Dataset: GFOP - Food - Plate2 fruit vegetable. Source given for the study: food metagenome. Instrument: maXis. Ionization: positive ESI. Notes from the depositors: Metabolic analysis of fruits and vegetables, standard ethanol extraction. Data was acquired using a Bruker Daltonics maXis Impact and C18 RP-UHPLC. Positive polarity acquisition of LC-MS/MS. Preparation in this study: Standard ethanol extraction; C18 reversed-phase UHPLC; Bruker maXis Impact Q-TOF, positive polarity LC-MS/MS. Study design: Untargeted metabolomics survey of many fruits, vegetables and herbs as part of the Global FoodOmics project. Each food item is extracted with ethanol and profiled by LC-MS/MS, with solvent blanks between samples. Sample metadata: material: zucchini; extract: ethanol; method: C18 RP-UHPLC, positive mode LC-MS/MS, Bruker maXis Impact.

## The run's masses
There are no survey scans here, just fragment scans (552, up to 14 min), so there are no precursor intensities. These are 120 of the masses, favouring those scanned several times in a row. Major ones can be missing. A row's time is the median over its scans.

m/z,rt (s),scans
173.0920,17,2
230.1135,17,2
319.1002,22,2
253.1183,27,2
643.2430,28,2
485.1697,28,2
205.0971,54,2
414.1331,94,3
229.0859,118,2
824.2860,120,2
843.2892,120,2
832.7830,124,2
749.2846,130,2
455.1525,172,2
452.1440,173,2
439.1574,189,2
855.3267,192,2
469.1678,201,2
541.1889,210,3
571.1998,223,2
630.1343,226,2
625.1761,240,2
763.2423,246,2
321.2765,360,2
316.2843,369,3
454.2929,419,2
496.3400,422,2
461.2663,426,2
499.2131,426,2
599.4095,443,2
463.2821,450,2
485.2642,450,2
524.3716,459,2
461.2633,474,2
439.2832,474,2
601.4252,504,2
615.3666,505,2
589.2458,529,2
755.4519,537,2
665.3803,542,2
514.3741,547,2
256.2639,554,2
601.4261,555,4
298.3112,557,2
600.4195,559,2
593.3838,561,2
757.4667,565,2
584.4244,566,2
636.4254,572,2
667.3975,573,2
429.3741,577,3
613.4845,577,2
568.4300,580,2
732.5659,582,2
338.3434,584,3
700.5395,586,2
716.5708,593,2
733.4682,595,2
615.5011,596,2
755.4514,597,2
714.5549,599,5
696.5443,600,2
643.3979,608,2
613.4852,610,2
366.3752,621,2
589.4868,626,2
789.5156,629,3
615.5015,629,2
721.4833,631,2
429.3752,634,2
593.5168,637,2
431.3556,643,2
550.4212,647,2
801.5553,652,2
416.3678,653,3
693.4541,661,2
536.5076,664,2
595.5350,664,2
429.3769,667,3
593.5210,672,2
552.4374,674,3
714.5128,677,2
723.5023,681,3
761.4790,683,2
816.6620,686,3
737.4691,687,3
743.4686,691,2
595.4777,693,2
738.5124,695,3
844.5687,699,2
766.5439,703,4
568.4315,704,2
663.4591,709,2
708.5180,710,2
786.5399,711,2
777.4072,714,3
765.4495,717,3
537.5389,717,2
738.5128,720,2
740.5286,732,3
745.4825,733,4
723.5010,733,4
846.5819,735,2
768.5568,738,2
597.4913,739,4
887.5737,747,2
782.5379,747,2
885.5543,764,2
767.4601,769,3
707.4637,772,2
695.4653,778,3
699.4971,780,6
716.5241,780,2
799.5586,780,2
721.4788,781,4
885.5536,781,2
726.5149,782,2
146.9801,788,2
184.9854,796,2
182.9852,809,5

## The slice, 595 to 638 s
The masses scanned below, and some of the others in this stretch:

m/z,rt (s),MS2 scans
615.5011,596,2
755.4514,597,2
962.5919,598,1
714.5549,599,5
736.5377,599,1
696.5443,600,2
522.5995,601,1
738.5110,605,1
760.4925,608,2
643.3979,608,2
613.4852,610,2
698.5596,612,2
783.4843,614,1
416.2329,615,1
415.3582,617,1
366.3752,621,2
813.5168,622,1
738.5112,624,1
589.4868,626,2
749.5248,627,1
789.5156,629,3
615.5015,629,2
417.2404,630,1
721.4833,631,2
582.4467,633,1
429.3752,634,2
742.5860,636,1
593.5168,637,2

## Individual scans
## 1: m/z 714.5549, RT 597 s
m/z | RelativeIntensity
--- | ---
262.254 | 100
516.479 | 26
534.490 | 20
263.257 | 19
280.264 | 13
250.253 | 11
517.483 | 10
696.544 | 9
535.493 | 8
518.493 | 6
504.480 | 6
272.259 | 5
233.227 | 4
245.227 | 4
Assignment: Tentatively the lipid HexCer 34:2;O3 (C40H75NO9, [M+H]+). Confidence 0.53.
Fragment ions:
233.227: C17H29+
245.227: C18H29+
250.253: C17H32N+
262.254: C18H32N+
272.259: C16H34NO2+
280.264: C18H34NO+
504.480: C33H62NO2+
516.479: C34H62NO2+
518.493: C34H64NO2+
534.490: C34H64NO3+
696.544: C40H74NO8+

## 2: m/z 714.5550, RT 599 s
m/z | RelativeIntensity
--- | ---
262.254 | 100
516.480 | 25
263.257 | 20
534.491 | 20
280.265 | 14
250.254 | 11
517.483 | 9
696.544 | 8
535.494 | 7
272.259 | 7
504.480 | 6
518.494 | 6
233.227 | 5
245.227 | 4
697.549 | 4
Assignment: Tentatively the lipid HexCer 34:2;O3 (C40H75NO9, [M+H]+). Confidence 0.53.
Fragment ions:
233.227: C17H29+
245.227: C18H29+
250.254: C17H32N+
262.254: C18H32N+
272.259: C16H34NO2+
280.265: C18H34NO+
504.480: C33H62NO2+
516.480: C34H62NO2+
518.494: C34H64NO2+
534.491: C34H64NO3+
696.544: C40H74NO8+

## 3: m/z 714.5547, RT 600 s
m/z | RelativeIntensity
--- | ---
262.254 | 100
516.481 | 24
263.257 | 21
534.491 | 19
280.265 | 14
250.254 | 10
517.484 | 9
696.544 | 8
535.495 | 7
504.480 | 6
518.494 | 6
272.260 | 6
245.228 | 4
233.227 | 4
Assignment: Tentatively the lipid HexCer 34:2;O3 (C40H75NO9, [M+H]+). Confidence 0.53.
Fragment ions:
233.227: C17H29+
245.228: C18H29+
250.254: C17H32N+
262.254: C18H32N+
272.260: C16H34NO2+
280.265: C18H34NO+
504.480: C33H62NO2+
516.481: C34H62NO2+
518.494: C34H64NO2+
534.491: C34H64NO3+
696.544: C40H74NO8+

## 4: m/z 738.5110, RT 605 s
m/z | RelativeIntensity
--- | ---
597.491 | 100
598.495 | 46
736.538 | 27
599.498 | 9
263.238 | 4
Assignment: phosphatidylethanolamine; PE 36:5; C41H72NO8P; [M+H]+. Sum composition; the individual chains are not resolved.
Fragment ions:
263.238: C18H31O+
597.491: C39H65O4+

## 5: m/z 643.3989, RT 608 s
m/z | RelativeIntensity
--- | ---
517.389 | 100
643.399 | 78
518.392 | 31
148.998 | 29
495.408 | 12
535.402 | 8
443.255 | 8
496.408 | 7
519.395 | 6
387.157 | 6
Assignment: Best ion formula, uncertain: C32H61NaO9P+. Confidence 0.62.
Fragment ions:
148.998: C2H7NaO4P+
387.157: C16H29NaO7P+
517.389: C30H54NaO5+
535.402: C32H55O6+
643.399: C32H61NaO9P+ precursor

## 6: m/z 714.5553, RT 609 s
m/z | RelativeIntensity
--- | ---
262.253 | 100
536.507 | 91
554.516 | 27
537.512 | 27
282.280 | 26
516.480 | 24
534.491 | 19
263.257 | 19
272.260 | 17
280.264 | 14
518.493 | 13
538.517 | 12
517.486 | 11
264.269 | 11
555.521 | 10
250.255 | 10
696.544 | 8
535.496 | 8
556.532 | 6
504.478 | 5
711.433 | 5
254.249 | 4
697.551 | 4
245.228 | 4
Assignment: Tentatively the lipid HexCer 34:2;O3 (C40H75NO9, [M+H]+). Confidence 0.54.
Fragment ions:
250.255: C17H32N+
254.249: C16H32NO+
262.253: C18H32N+
264.269: C18H34N+
272.260: C16H34NO2+
280.264: C18H34NO+
282.280: C18H36NO+
504.478: C33H62NO2+
516.480: C34H62NO2+
518.493: C34H64NO2+
534.491: C34H64NO3+
536.507: C34H66NO3+
554.516: C34H68NO4+
556.532: C34H70NO4+
696.544: C40H74NO8+

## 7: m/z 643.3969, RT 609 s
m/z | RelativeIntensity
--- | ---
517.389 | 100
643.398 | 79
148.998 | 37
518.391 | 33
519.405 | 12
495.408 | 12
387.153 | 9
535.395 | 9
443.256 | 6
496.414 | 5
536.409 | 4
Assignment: Best ion formula, uncertain: C32H61NaO9P+. Confidence 0.62.
Fragment ions:
148.998: C2H7NaO4P+
387.153: C16H29NaO7P+
495.408: C30H55O5+
517.389: C30H54NaO5+
519.405: C30H56NaO5+
535.395: C30H56NaO6+
643.398: C32H61NaO9P+ precursor

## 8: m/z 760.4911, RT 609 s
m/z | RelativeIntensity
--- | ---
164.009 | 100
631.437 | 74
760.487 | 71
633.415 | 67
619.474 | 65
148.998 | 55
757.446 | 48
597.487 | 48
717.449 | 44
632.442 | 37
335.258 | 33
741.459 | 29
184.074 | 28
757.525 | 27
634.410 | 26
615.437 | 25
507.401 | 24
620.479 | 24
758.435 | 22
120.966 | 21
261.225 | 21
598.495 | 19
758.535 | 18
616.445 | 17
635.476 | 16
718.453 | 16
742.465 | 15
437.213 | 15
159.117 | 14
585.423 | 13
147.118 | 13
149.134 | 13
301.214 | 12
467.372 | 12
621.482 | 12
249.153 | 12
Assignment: Elutes with scan 4, and the two masses fit one molecule, C41H72NO8P, as [M+H]+ there and [M+Na]+ here. The ion is then C41H72NNaO8P+.
Fragment ions:
148.998: C2H7NaO4P+
159.117: C12H15+
164.009: C2H8NNaO4P+
249.153: C18H19N+•
301.214: C18H30NaO2+
717.449: C39H67NaO8P+
760.487: C41H72NNaO8P+ precursor

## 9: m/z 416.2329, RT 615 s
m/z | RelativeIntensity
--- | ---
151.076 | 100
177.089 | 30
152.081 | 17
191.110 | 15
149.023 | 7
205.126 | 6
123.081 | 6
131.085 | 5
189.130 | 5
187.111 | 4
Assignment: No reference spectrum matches. No confident formula. By mass alone: 151.076 C9H11O2+, 123.081 C8H11O+.

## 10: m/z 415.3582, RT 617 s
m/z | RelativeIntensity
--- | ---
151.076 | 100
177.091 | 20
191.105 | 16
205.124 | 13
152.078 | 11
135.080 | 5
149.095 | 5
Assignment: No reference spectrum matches. Candidate ion formulas, none certain: C28H47O2+ 0.71. Under C28H47O2+: fragments: 177.091 C11H13O2+, 151.076 C9H11O2+, 135.080 C9H11O+.

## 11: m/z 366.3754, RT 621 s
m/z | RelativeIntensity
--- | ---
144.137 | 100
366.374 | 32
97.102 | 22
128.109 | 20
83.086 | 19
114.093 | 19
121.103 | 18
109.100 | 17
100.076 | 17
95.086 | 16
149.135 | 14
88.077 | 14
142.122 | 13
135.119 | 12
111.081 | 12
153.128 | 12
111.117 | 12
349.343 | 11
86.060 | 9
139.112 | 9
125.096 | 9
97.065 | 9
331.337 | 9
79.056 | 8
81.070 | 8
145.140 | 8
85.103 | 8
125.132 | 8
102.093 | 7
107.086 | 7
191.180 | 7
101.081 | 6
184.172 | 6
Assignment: Best ion formula, uncertain: C24H48NO+. A better scan would help confirm this.

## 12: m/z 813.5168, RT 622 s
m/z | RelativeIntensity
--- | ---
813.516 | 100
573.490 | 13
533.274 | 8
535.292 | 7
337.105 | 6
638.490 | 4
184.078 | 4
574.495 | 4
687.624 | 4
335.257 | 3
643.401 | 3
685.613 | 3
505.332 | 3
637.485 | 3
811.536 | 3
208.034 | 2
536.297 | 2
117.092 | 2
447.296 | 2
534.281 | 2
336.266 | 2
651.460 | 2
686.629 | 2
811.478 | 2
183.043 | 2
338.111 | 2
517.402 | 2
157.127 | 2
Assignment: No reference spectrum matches. No confident formula. Losses from the precursor: C6H8O6 to 637.485. By mass alone: 117.092 C6H13O2+.

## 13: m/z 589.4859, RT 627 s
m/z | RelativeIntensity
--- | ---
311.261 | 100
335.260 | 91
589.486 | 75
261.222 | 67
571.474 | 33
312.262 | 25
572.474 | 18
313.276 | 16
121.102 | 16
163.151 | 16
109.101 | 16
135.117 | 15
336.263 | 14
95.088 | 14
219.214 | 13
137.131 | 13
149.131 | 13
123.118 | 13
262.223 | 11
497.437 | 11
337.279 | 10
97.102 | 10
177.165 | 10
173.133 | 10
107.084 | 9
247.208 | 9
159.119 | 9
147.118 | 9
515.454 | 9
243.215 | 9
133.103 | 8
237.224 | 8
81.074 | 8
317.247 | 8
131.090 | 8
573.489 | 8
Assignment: The ion is C37H65O5+. Confidence 0.94. Likely class: Glycerolipids. A better scan would help confirm this.
Fragment ions:
97.102: C7H13+
109.101: C8H13+
121.102: C9H13+
123.118: C9H15+
135.117: C10H15+
147.118: C11H15+
173.133: C13H17+
177.165: C13H21+
261.222: C18H29O+
313.276: C19H37O3+
317.247: C21H33O2+
335.260: C21H35O3+
497.437: C34H57O2+
571.474: C37H63O4+
589.486: C37H65O5+ precursor

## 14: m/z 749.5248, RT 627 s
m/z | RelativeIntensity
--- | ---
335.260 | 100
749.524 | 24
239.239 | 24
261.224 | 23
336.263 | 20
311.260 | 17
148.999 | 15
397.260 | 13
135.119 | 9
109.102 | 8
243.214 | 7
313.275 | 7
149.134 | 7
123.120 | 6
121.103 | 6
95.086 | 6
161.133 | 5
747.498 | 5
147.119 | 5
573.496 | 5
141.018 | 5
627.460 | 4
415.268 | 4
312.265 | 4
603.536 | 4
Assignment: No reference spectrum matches. No confident formula. By mass alone: 161.133 C12H17+, 109.102 C8H13+, 95.086 C7H11+.

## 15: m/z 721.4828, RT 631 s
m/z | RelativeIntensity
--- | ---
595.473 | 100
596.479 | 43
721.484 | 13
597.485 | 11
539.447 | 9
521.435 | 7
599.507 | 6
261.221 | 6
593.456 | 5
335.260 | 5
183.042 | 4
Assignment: Tentatively CCC=CCC=CCC=CCC=CCCCCC(=O)OC(COC(=O)CCCCCCCC=CCC=CCCCCC)COP(=O)(O)OCC or a related isomer (C41H69O8P, [M+H]+). Confidence 0.52. Likely class: Glycerophospholipids.
Fragment ions:
183.042: C5H12O5P+
261.221: C18H29O+
335.260: C21H35O3+
597.485: C39H65O4+
599.507: C39H67O4+
721.484: C41H70O8P+ precursor

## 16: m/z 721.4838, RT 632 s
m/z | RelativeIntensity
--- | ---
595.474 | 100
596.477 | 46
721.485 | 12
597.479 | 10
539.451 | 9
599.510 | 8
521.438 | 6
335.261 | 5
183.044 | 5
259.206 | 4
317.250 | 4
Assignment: Tentatively CCC=CCC=CCC=CCC=CCCCCC(=O)OC(COC(=O)CCCCCCCC=CCC=CCCCCC)COP(=O)(O)OCC or a related isomer (C41H69O8P, [M+H]+). Confidence 0.52. Likely class: Glycerophospholipids.
Fragment ions:
183.044: C12H7O2+
259.206: C18H27O+
335.261: C21H35O3+
521.438: C36H57O2+
721.485: C41H70O8P+ precursor

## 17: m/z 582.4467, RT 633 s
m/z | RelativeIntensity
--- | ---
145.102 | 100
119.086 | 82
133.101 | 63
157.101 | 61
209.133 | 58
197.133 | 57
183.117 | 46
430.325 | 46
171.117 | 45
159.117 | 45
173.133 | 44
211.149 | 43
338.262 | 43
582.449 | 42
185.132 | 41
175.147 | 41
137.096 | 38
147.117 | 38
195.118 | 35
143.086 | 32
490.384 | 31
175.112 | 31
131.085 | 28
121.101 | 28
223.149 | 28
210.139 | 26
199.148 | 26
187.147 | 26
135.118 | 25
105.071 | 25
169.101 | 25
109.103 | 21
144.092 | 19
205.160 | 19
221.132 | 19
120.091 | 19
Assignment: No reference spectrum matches. No confident formula. By mass alone: 173.133 C13H17+, 171.117 C13H15+, 169.101 C13H13+, 159.117 C12H15+, 157.101 C12H13+, 147.117 C11H15+, 145.102 C11H13+, 143.086 C11H11+, 135.118 C10H15+, 133.101 C10H13+, 131.085 C10H11+, 121.101 C9H13+, 119.086 C9H11+, 105.071 C8H9+.

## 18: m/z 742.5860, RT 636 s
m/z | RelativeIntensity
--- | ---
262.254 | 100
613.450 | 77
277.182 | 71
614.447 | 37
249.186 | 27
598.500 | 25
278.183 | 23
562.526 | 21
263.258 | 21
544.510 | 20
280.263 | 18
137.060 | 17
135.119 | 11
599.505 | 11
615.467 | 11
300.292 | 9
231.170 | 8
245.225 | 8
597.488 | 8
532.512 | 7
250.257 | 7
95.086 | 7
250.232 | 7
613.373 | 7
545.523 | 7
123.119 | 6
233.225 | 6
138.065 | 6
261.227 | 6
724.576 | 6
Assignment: Tentatively the lipid HexCer 36:2;O3 (C42H79NO9, [M+H]+). Confidence 0.68.
Fragment ions:
95.086: C7H11+
137.060: C8H9O2+
249.186: C16H25O2+
262.254: C18H32N+
277.182: C20H23N+•
280.263: C18H34NO+
300.292: C18H38NO2+
532.512: C35H66NO2+
544.510: C36H66NO2+
597.488: C39H65O4+
598.500: C39H66O4+•
724.576: C42H78NO8+

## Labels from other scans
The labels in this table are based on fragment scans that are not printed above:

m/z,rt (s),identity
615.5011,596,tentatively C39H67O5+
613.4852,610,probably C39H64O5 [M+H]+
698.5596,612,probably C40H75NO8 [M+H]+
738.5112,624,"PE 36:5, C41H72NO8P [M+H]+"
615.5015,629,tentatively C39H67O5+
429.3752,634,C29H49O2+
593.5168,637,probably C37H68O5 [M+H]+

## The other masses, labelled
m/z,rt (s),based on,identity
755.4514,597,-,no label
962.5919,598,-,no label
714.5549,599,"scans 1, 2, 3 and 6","tentatively HexCer 34:2;O3, C40H75NO9 [M+H]+"
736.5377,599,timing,probably [M+Na]+ of the molecule that gives 714.5549 (tentatively HexCer 34:2;O3)
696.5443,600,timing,probably [M+H-H2O]+ of the molecule that gives 714.5549 (tentatively HexCer 34:2;O3)
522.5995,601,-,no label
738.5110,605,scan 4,"PE 36:5, C41H72NO8P [M+H]+"
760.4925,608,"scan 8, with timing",probably [M+Na]+ of the molecule that gives 738.5110 (PE 36:5)
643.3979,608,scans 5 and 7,tentatively C32H61NaO9P+
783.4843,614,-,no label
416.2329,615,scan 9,no label
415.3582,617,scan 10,no label
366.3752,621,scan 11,tentatively C24H48NO+
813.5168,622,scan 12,no label
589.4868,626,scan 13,probably C37H65O5+
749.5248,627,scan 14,no label
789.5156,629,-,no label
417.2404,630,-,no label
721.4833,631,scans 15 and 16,"tentatively CCC=CCC=CCC=CCC=CCCCCC(=O)OC(COC(=O)CCCCCCCC=CCC=CCCCCC)COP(=O)(O)OCC or an isomer, C41H69O8P [M+H]+"
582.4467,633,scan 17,no label
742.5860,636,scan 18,"tentatively HexCer 36:2;O3, C42H79NO9 [M+H]+"

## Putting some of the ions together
- At 599 s, 3 masses probably come from one molecule, tentatively HexCer 34:2;O3 (C40H75NO9): 714.5549 [M+H]+, 736.5377 [M+Na]+ and 696.5443 [M+H-H2O]+.
- At 605 s, 2 masses probably come from one molecule, PE 36:5 (C41H72NO8P): 738.5110 [M+H]+ and 760.4925 [M+Na]+.